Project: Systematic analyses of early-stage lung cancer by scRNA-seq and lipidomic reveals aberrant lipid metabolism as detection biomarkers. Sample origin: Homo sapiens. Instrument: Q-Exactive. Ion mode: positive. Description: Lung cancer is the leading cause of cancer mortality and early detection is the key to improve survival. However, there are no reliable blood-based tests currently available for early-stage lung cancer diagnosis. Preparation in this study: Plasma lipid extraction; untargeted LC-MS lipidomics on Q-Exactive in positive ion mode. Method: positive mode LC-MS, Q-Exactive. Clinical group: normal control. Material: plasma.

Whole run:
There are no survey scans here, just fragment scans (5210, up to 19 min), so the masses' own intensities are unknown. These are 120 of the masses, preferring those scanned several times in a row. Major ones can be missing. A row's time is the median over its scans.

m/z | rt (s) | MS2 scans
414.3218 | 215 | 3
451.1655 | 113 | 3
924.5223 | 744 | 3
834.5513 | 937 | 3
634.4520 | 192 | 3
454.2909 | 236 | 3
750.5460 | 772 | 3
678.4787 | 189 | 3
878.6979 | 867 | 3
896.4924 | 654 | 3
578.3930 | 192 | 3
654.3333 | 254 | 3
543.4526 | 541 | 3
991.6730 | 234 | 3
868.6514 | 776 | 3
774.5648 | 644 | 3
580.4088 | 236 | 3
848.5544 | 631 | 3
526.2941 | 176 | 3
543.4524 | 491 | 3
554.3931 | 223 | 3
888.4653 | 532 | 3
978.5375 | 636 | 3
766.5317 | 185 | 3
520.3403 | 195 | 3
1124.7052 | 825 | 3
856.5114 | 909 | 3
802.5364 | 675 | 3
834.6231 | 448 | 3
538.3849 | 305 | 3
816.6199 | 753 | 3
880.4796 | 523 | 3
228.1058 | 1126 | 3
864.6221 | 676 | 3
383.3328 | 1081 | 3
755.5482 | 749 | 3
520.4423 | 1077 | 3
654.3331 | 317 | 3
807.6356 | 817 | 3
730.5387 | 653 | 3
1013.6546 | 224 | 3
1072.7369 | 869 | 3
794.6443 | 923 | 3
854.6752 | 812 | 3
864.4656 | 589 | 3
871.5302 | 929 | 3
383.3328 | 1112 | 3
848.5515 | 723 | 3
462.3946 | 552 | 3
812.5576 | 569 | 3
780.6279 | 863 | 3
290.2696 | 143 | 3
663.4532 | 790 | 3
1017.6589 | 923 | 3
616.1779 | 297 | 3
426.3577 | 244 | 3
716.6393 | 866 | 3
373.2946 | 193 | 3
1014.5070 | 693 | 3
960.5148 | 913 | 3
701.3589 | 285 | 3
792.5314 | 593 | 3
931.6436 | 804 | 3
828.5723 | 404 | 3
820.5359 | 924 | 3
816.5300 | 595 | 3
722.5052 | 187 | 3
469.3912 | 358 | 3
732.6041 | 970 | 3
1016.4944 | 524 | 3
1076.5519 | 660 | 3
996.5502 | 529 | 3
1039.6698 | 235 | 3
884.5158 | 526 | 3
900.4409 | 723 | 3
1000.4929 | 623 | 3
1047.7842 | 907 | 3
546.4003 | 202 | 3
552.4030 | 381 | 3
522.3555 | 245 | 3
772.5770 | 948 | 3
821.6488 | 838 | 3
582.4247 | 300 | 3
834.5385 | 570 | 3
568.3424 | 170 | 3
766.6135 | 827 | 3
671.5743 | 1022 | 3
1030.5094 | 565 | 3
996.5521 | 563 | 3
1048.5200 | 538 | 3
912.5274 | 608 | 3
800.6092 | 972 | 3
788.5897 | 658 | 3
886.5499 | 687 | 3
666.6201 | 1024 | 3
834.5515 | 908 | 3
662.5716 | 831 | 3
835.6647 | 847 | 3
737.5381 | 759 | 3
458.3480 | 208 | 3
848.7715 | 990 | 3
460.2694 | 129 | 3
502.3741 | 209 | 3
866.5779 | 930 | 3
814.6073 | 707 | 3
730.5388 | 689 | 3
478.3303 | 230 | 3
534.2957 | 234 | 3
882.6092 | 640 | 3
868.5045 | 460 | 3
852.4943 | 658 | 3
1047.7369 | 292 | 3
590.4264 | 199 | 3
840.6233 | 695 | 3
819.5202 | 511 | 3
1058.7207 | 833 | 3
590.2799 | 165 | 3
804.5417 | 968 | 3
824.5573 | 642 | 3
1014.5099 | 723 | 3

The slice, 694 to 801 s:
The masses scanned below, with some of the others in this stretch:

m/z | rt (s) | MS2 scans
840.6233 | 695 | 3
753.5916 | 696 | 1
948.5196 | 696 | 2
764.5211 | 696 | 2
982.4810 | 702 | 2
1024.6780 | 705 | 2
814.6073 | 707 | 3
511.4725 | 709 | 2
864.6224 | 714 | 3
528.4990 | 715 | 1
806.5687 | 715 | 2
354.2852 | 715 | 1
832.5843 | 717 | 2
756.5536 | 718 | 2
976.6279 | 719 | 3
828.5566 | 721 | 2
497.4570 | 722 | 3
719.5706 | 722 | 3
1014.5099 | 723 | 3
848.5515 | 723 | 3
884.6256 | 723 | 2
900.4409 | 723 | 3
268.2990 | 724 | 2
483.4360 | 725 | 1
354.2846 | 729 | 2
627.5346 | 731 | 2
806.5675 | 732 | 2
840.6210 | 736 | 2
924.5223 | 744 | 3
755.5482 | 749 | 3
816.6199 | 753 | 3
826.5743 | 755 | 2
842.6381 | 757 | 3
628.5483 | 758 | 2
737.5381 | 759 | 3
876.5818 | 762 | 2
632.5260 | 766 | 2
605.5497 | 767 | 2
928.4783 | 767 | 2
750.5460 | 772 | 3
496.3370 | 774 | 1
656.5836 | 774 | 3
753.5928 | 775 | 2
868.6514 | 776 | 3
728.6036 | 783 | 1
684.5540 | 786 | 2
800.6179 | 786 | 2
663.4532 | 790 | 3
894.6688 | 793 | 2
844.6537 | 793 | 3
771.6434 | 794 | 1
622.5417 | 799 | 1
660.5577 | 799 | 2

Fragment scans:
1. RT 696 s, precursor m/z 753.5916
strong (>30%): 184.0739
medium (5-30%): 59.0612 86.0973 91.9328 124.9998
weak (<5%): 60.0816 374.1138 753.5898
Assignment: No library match. Tentative formulas, best first: C43H82N2O6P+, score 0.20. Low-mass fragments fit 86.0973 C5H12N+, 59.0612 C2H7N2+.

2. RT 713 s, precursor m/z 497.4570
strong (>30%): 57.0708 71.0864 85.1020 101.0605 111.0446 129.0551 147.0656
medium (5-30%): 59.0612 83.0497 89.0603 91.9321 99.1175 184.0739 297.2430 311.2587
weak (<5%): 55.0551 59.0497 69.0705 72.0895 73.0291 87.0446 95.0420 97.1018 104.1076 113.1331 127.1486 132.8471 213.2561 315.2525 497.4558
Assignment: The ion is C31H61O4+. Likely class: Fatty Acyls.
Annotated peaks: 497.4558 precursor | 315.2525 C18H35O4+ | 311.2587 C19H35O3+ | 297.2430 C18H33O3+ | 147.0656 C6H11O4+ | 129.0551 C6H9O3+ | 113.1331 C8H17+ | 111.0446 C6H7O2+ | 101.0605 C5H9O2+ | 99.1175 C7H15+ | 85.1020 C6H13+ | 83.0497 C5H7O+ | 71.0864 C5H11+ | 57.0708 C4H9+ | 55.0551 C4H7+

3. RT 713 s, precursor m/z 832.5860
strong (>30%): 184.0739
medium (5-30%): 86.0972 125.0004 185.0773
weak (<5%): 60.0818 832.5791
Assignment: Fragments are those of a phosphatidylcholine. Mass fits PC 40:7, C48H82NO8P, as [M+H]+.
Annotated peaks: 125.0004 C2H6O4P+ | 86.0972 C5H12N+

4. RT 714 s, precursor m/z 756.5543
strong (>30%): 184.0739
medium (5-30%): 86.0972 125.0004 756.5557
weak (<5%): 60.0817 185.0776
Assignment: phosphatidylcholine; PC 34:3; C42H78NO8P; [M+H]+.
Annotated peaks: 756.5557 precursor | 125.0004 C2H6O4P+ | 86.0972 C5H12N+

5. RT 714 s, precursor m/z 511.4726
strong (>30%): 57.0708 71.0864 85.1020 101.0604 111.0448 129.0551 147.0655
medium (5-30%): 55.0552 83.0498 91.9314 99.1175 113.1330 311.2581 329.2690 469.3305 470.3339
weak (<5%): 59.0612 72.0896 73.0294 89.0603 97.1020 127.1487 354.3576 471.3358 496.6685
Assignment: The ion is C32H63O4+. Likely class: Fatty Acyls.
Annotated peaks: 329.2690 C19H37O4+ | 311.2581 C19H35O3+ | 147.0655 C6H11O4+ | 129.0551 C6H9O3+ | 113.1330 C8H17+ | 111.0448 C6H7O2+ | 101.0604 C5H9O2+ | 99.1175 C7H15+ | 85.1020 C6H13+ | 83.0498 C5H7O+ | 71.0864 C5H11+ | 57.0708 C4H9+ | 55.0552 C4H7+

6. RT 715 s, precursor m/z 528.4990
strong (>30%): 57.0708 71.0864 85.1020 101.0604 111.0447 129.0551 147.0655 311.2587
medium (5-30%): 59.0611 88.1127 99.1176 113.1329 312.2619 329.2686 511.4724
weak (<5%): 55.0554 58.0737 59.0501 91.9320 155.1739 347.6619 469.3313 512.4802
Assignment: The ion is C32H66NO4+. Likely class: Fatty Acyls.
Annotated peaks: 511.4724 C32H63O4+ (loss of NH3) | 329.2686 C19H37O4+ | 147.0655 C6H11O4+ | 129.0551 C6H9O3+ | 113.1329 C8H17+ | 111.0447 C6H7O2+ | 101.0604 C5H9O2+ | 99.1176 C7H15+ | 85.1020 C6H13+ | 71.0864 C5H11+ | 57.0708 C4H9+

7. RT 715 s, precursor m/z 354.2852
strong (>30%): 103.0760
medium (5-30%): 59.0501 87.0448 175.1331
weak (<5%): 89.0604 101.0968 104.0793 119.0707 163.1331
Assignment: C17H40NO6+; most likely C17H36O6 as [M+NH4]+. No structure assigned. Likely class: Organooxygen compounds.
Candidates for C17H36O6 [M+NH4]+, with the chance of each: CCCCOCCOCCOCOCCOCCOCCCC, p=0.42 | not listed, p=0.58
Annotated peaks: 175.1331 C9H19O3+ | 103.0760 C5H11O2+ | 87.0448 C4H7O2+ | 59.0501 C3H7O+

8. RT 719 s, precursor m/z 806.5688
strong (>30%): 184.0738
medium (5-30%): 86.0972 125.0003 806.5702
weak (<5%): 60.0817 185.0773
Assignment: Level 3: PC 38:6 | C46H80NO8P | [M+H]+.
Annotated peaks: 806.5702 precursor | 125.0003 C2H6O4P+ | 86.0972 C5H12N+ | 60.0817 C3H10N+

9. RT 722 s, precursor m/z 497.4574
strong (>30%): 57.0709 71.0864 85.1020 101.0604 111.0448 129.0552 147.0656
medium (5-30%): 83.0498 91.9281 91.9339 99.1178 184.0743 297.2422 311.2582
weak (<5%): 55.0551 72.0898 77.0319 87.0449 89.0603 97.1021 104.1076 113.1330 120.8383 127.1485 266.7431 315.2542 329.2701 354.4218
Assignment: The ion is C31H61O4+. Likely class: Fatty Acyls.
Annotated peaks: 311.2582 C19H35O3+ | 297.2422 C18H33O3+ | 147.0656 C6H11O4+ | 129.0552 C6H9O3+ | 113.1330 C8H17+ | 111.0448 C6H7O2+ | 101.0604 C5H9O2+ | 99.1178 C7H15+ | 85.1020 C6H13+ | 83.0498 C5H7O+ | 71.0864 C5H11+ | 57.0709 C4H9+

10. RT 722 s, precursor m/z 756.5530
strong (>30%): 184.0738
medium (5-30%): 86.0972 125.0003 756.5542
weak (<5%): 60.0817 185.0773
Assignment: Lipid: PC 34:3 (C42H78NO8P, [M+H]+).
Annotated peaks: 756.5542 precursor | 125.0003 C2H6O4P+ | 86.0972 C5H12N+

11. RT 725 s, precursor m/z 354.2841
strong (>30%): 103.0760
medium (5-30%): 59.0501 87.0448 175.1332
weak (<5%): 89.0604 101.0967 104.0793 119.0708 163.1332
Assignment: C17H40NO6+; most likely C17H36O6 as [M+NH4]+. No structure assigned. Likely class: Organooxygen compounds.
Candidates for C17H36O6 [M+NH4]+, with the chance of each: CCCCOCCOCCOCOCCOCCOCCCC, p=0.42 | not listed, p=0.58
Annotated peaks: 175.1332 C9H19O3+ | 103.0760 C5H11O2+ | 87.0448 C4H7O2+ | 59.0501 C3H7O+

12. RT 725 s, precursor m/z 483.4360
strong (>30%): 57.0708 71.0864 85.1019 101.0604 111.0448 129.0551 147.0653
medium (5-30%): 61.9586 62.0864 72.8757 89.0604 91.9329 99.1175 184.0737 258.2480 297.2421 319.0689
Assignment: C30H59O4+; most likely C30H58O4 as [M+H]+. No structure assigned. Likely class: Fatty Acyls.
Candidates for C30H58O4 [M+H]+, with the chance of each: bis(10-methylundecyl) hexanedioate, CC(C)CCCCCCCCCOC(=O)CCCCC(=O)OCCCCCCCCCC(C)C, p=0.24 | didodecyl hexanedioate, CCCCCCCCCCCCOC(=O)CCCCC(=O)OCCCCCCCCCCCC, p=0.09 | bis(2-ethyldecyl) hexanedioate, CCCCCCCCC(CC)COC(=O)CCCCC(=O)OCC(CC)CCCCCCCC, p=0.05 | bis(2-butyloctyl) hexanedioate, CCCCCCC(CCCC)COC(=O)CCCCC(=O)OCC(CCCC)CCCCCC, p=0.04 | not listed, p=0.58
Annotated peaks: 297.2421 C18H33O3+ | 147.0653 C6H11O4+ | 129.0551 C6H9O3+ | 111.0448 C6H7O2+ | 101.0604 C5H9O2+ | 99.1175 C7H15+ | 85.1019 C6H13+ | 71.0864 C5H11+ | 57.0708 C4H9+

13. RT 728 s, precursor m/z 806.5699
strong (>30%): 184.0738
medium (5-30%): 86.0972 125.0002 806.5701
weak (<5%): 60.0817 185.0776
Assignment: [M+H]+ of PC 38:6, C46H80NO8P (rule-based lipid annotation).
Annotated peaks: 806.5701 precursor | 125.0002 C2H6O4P+ | 86.0972 C5H12N+

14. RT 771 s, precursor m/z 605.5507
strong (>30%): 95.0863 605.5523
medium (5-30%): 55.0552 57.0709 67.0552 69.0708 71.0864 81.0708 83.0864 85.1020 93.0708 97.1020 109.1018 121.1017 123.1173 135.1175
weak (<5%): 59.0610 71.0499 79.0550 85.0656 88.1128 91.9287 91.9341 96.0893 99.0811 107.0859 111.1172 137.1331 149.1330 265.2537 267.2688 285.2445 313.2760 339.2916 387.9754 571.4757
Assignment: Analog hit: DG 34:1 | [M+H-H2O]+ | delta +28.0313 | +C2H4. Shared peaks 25, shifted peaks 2. Ion formula C39H73O4+. Suggests C2H4 more (chain two carbons longer, or two methyls).
Annotated peaks: 605.5523 precursor | 267.2688 C18H35O+ | 265.2537 C18H33O+ | 149.1330 C11H17+ | 137.1331 C10H17+ | 135.1175 C10H15+ | 123.1173 C9H15+ | 121.1017 C9H13+ | 111.1172 C8H15+ | 109.1018 C8H13+ | 107.0859 C8H11+ | 99.0811 C6H11O+ | 97.1020 C7H13+ | 95.0863 C7H11+ | 93.0708 C7H9+ | 85.1020 C6H13+ | 85.0656 C5H9O+ | 83.0864 C6H11+ | 81.0708 C6H9+ | 79.0550 C6H7+ | 71.0864 C5H11+ | 69.0708 C5H9+ | 67.0552 C5H7+ | 57.0709 C4H9+ | 55.0552 C4H7+

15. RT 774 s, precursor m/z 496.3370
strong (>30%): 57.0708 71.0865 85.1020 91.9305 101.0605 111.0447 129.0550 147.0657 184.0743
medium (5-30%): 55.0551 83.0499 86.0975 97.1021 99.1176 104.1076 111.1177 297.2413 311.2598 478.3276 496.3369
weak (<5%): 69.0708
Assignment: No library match. Tentative formulas, best first: C26H46N3O6+, score 0.27. Low-mass fragments fit 111.1177 C8H15+, 104.1076 C5H14NO+, 99.1176 C7H15+, 97.1021 C7H13+, 86.0975 C5H12N+, 85.1020 C6H13+, 71.0865 C5H11+, 57.0708 C4H9+, 55.0551 C4H7+. Possible markers: 104.1076 (choline).

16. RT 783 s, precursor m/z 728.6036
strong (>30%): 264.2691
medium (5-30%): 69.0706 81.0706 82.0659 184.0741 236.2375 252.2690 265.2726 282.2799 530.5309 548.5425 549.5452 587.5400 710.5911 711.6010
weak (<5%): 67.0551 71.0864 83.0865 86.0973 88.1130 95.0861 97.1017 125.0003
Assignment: Lipid: HexCer 18:1;O2/18:0 (C42H81NO8, [M+H]+).
Annotated peaks: 710.5911 C42H80NO7+ (loss of H2O) | 587.5400 C39H71O3+ | 548.5425 C36H70NO2+ | 530.5309 C36H68NO+ | 282.2799 C18H36NO+ | 264.2691 C18H34N+ | 252.2690 C17H34N+ | 236.2375 C16H30N+ | 97.1017 C7H13+ | 95.0861 C7H11+ | 88.1130 C5H14N+ | 83.0865 C6H11+ | 82.0659 C5H8N+ | 81.0706 C6H9+ | 69.0706 C5H9+ | 67.0551 C5H7+

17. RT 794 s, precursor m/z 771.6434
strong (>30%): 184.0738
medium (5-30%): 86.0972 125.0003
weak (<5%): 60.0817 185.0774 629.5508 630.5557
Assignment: Lipid SM 39:2;O2 (C44H87N2O6P, [M+H]+); chains and positions are not fixed.
Annotated peaks: 86.0972 C5H12N+

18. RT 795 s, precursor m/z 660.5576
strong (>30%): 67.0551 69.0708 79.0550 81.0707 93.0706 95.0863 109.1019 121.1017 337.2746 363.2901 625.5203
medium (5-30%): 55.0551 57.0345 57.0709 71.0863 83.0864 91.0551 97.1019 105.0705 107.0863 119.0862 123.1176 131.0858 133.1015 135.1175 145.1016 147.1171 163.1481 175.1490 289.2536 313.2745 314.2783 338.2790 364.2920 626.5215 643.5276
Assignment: Level 3: DG 18:2_20:3 | C41H70O5 | [M+NH4]+.
Annotated peaks: 625.5203 C41H69O4+ (loss of H2O + NH3) | 363.2901 C23H39O3+ | 337.2746 C21H37O3+ | 313.2745 C19H37O3+ | 289.2536 C20H33O+ | 175.1490 C13H19+ | 163.1481 C12H19+ | 147.1171 C11H15+ | 145.1016 C11H13+ | 135.1175 C10H15+ | 133.1015 C10H13+ | 131.0858 C10H11+ | 123.1176 C9H15+ | 121.1017 C9H13+ | 119.0862 C9H11+ | 109.1019 C8H13+ | 107.0863 C8H11+ | 105.0705 C8H9+ | 97.1019 C7H13+ | 95.0863 C7H11+ | 93.0706 C7H9+ | 91.0551 C7H7+ | 83.0864 C6H11+ | 81.0707 C6H9+ | 79.0550 C6H7+ | 71.0863 C5H11+ | 69.0708 C5H9+ | 67.0551 C5H7+ | 57.0709 C4H9+ | 57.0345 C3H5O+ | 55.0551 C4H7+

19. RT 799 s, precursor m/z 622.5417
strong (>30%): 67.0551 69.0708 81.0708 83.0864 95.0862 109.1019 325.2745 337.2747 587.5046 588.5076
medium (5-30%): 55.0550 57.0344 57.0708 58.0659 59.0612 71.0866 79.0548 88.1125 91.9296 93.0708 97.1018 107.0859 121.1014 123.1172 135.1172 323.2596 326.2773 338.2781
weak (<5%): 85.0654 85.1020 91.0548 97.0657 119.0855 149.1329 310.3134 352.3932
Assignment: The ion is C38H72NO5+. Likely class: Glycerolipids.
Annotated peaks: 587.5046 C38H67O4+ (loss of H2O + NH3) | 352.3932 C24H50N+ | 337.2747 C21H37O3+ | 325.2745 C20H37O3+ | 323.2596 C20H35O3+ | 149.1329 C11H17+ | 135.1172 C10H15+ | 123.1172 C9H15+ | 121.1014 C9H13+ | 109.1019 C8H13+ | 107.0859 C8H11+ | 97.1018 C7H13+ | 95.0862 C7H11+ | 93.0708 C7H9+ | 91.0548 C7H7+ | 85.1020 C6H13+ | 85.0654 C5H9O+ | 83.0864 C6H11+ | 81.0708 C6H9+ | 79.0548 C6H7+ | 71.0866 C5H11+ | 69.0708 C5H9+ | 67.0551 C5H7+ | 57.0708 C4H9+ | 57.0344 C3H5O+ | 55.0550 C4H7+

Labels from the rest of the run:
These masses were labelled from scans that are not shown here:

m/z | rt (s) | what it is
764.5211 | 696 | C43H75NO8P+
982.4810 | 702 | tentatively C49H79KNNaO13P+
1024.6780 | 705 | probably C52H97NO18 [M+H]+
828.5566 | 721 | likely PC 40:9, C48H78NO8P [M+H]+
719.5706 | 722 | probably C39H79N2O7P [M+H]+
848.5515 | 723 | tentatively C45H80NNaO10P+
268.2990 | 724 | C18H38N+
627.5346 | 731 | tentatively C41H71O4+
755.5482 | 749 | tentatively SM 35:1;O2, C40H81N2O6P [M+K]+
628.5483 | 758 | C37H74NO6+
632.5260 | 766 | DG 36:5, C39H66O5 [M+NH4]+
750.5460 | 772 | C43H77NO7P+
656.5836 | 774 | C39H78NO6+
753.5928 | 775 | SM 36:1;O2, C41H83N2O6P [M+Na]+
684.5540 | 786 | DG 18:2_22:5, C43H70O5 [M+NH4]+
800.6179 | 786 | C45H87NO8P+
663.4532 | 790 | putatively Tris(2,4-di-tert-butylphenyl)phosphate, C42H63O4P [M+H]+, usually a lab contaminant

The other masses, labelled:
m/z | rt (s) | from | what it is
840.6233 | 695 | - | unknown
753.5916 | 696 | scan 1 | unknown
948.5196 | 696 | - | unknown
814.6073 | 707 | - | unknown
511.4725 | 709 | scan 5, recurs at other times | C32H63O4+ (perhaps background, or a peak's tail)
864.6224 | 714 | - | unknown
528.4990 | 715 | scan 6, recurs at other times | C32H66NO4+ (perhaps background, or a peak's tail)
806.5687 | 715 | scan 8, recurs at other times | PC 38:6, C46H80NO8P [M+H]+ (perhaps background, or a peak's tail)
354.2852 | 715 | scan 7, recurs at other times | probably C17H36O6 [M+NH4]+ (perhaps background, or a peak's tail)
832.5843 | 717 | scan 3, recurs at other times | PC 40:7, C48H82NO8P [M+H]+ (perhaps background, or a peak's tail)
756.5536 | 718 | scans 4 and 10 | PC 34:3, C42H78NO8P [M+H]+
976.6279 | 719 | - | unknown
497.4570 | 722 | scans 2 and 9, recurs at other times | C31H61O4+ (perhaps background, or a peak's tail)
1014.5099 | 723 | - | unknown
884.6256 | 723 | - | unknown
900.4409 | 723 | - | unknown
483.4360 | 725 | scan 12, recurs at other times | probably C30H58O4 [M+H]+ (perhaps background, or a peak's tail)
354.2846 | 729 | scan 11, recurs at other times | probably C17H36O6 [M+NH4]+ (perhaps background, or a peak's tail)
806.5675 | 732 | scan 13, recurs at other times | PC 38:6, C46H80NO8P [M+H]+ (perhaps background, or a peak's tail)
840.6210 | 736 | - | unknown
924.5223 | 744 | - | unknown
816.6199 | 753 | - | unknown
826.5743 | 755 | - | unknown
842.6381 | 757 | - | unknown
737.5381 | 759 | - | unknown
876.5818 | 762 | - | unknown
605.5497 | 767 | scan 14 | C39H73O4+
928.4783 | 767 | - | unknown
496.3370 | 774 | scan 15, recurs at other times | unknown (perhaps background, or a peak's tail)
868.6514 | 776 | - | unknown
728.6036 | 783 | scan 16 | HexCer 18:1;O2/18:0, C42H81NO8 [M+H]+
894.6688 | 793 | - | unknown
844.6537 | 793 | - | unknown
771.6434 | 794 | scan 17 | SM 39:2;O2, C44H87N2O6P [M+H]+
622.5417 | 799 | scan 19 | C38H72NO5+
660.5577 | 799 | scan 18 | DG 18:2_20:3, C41H70O5 [M+NH4]+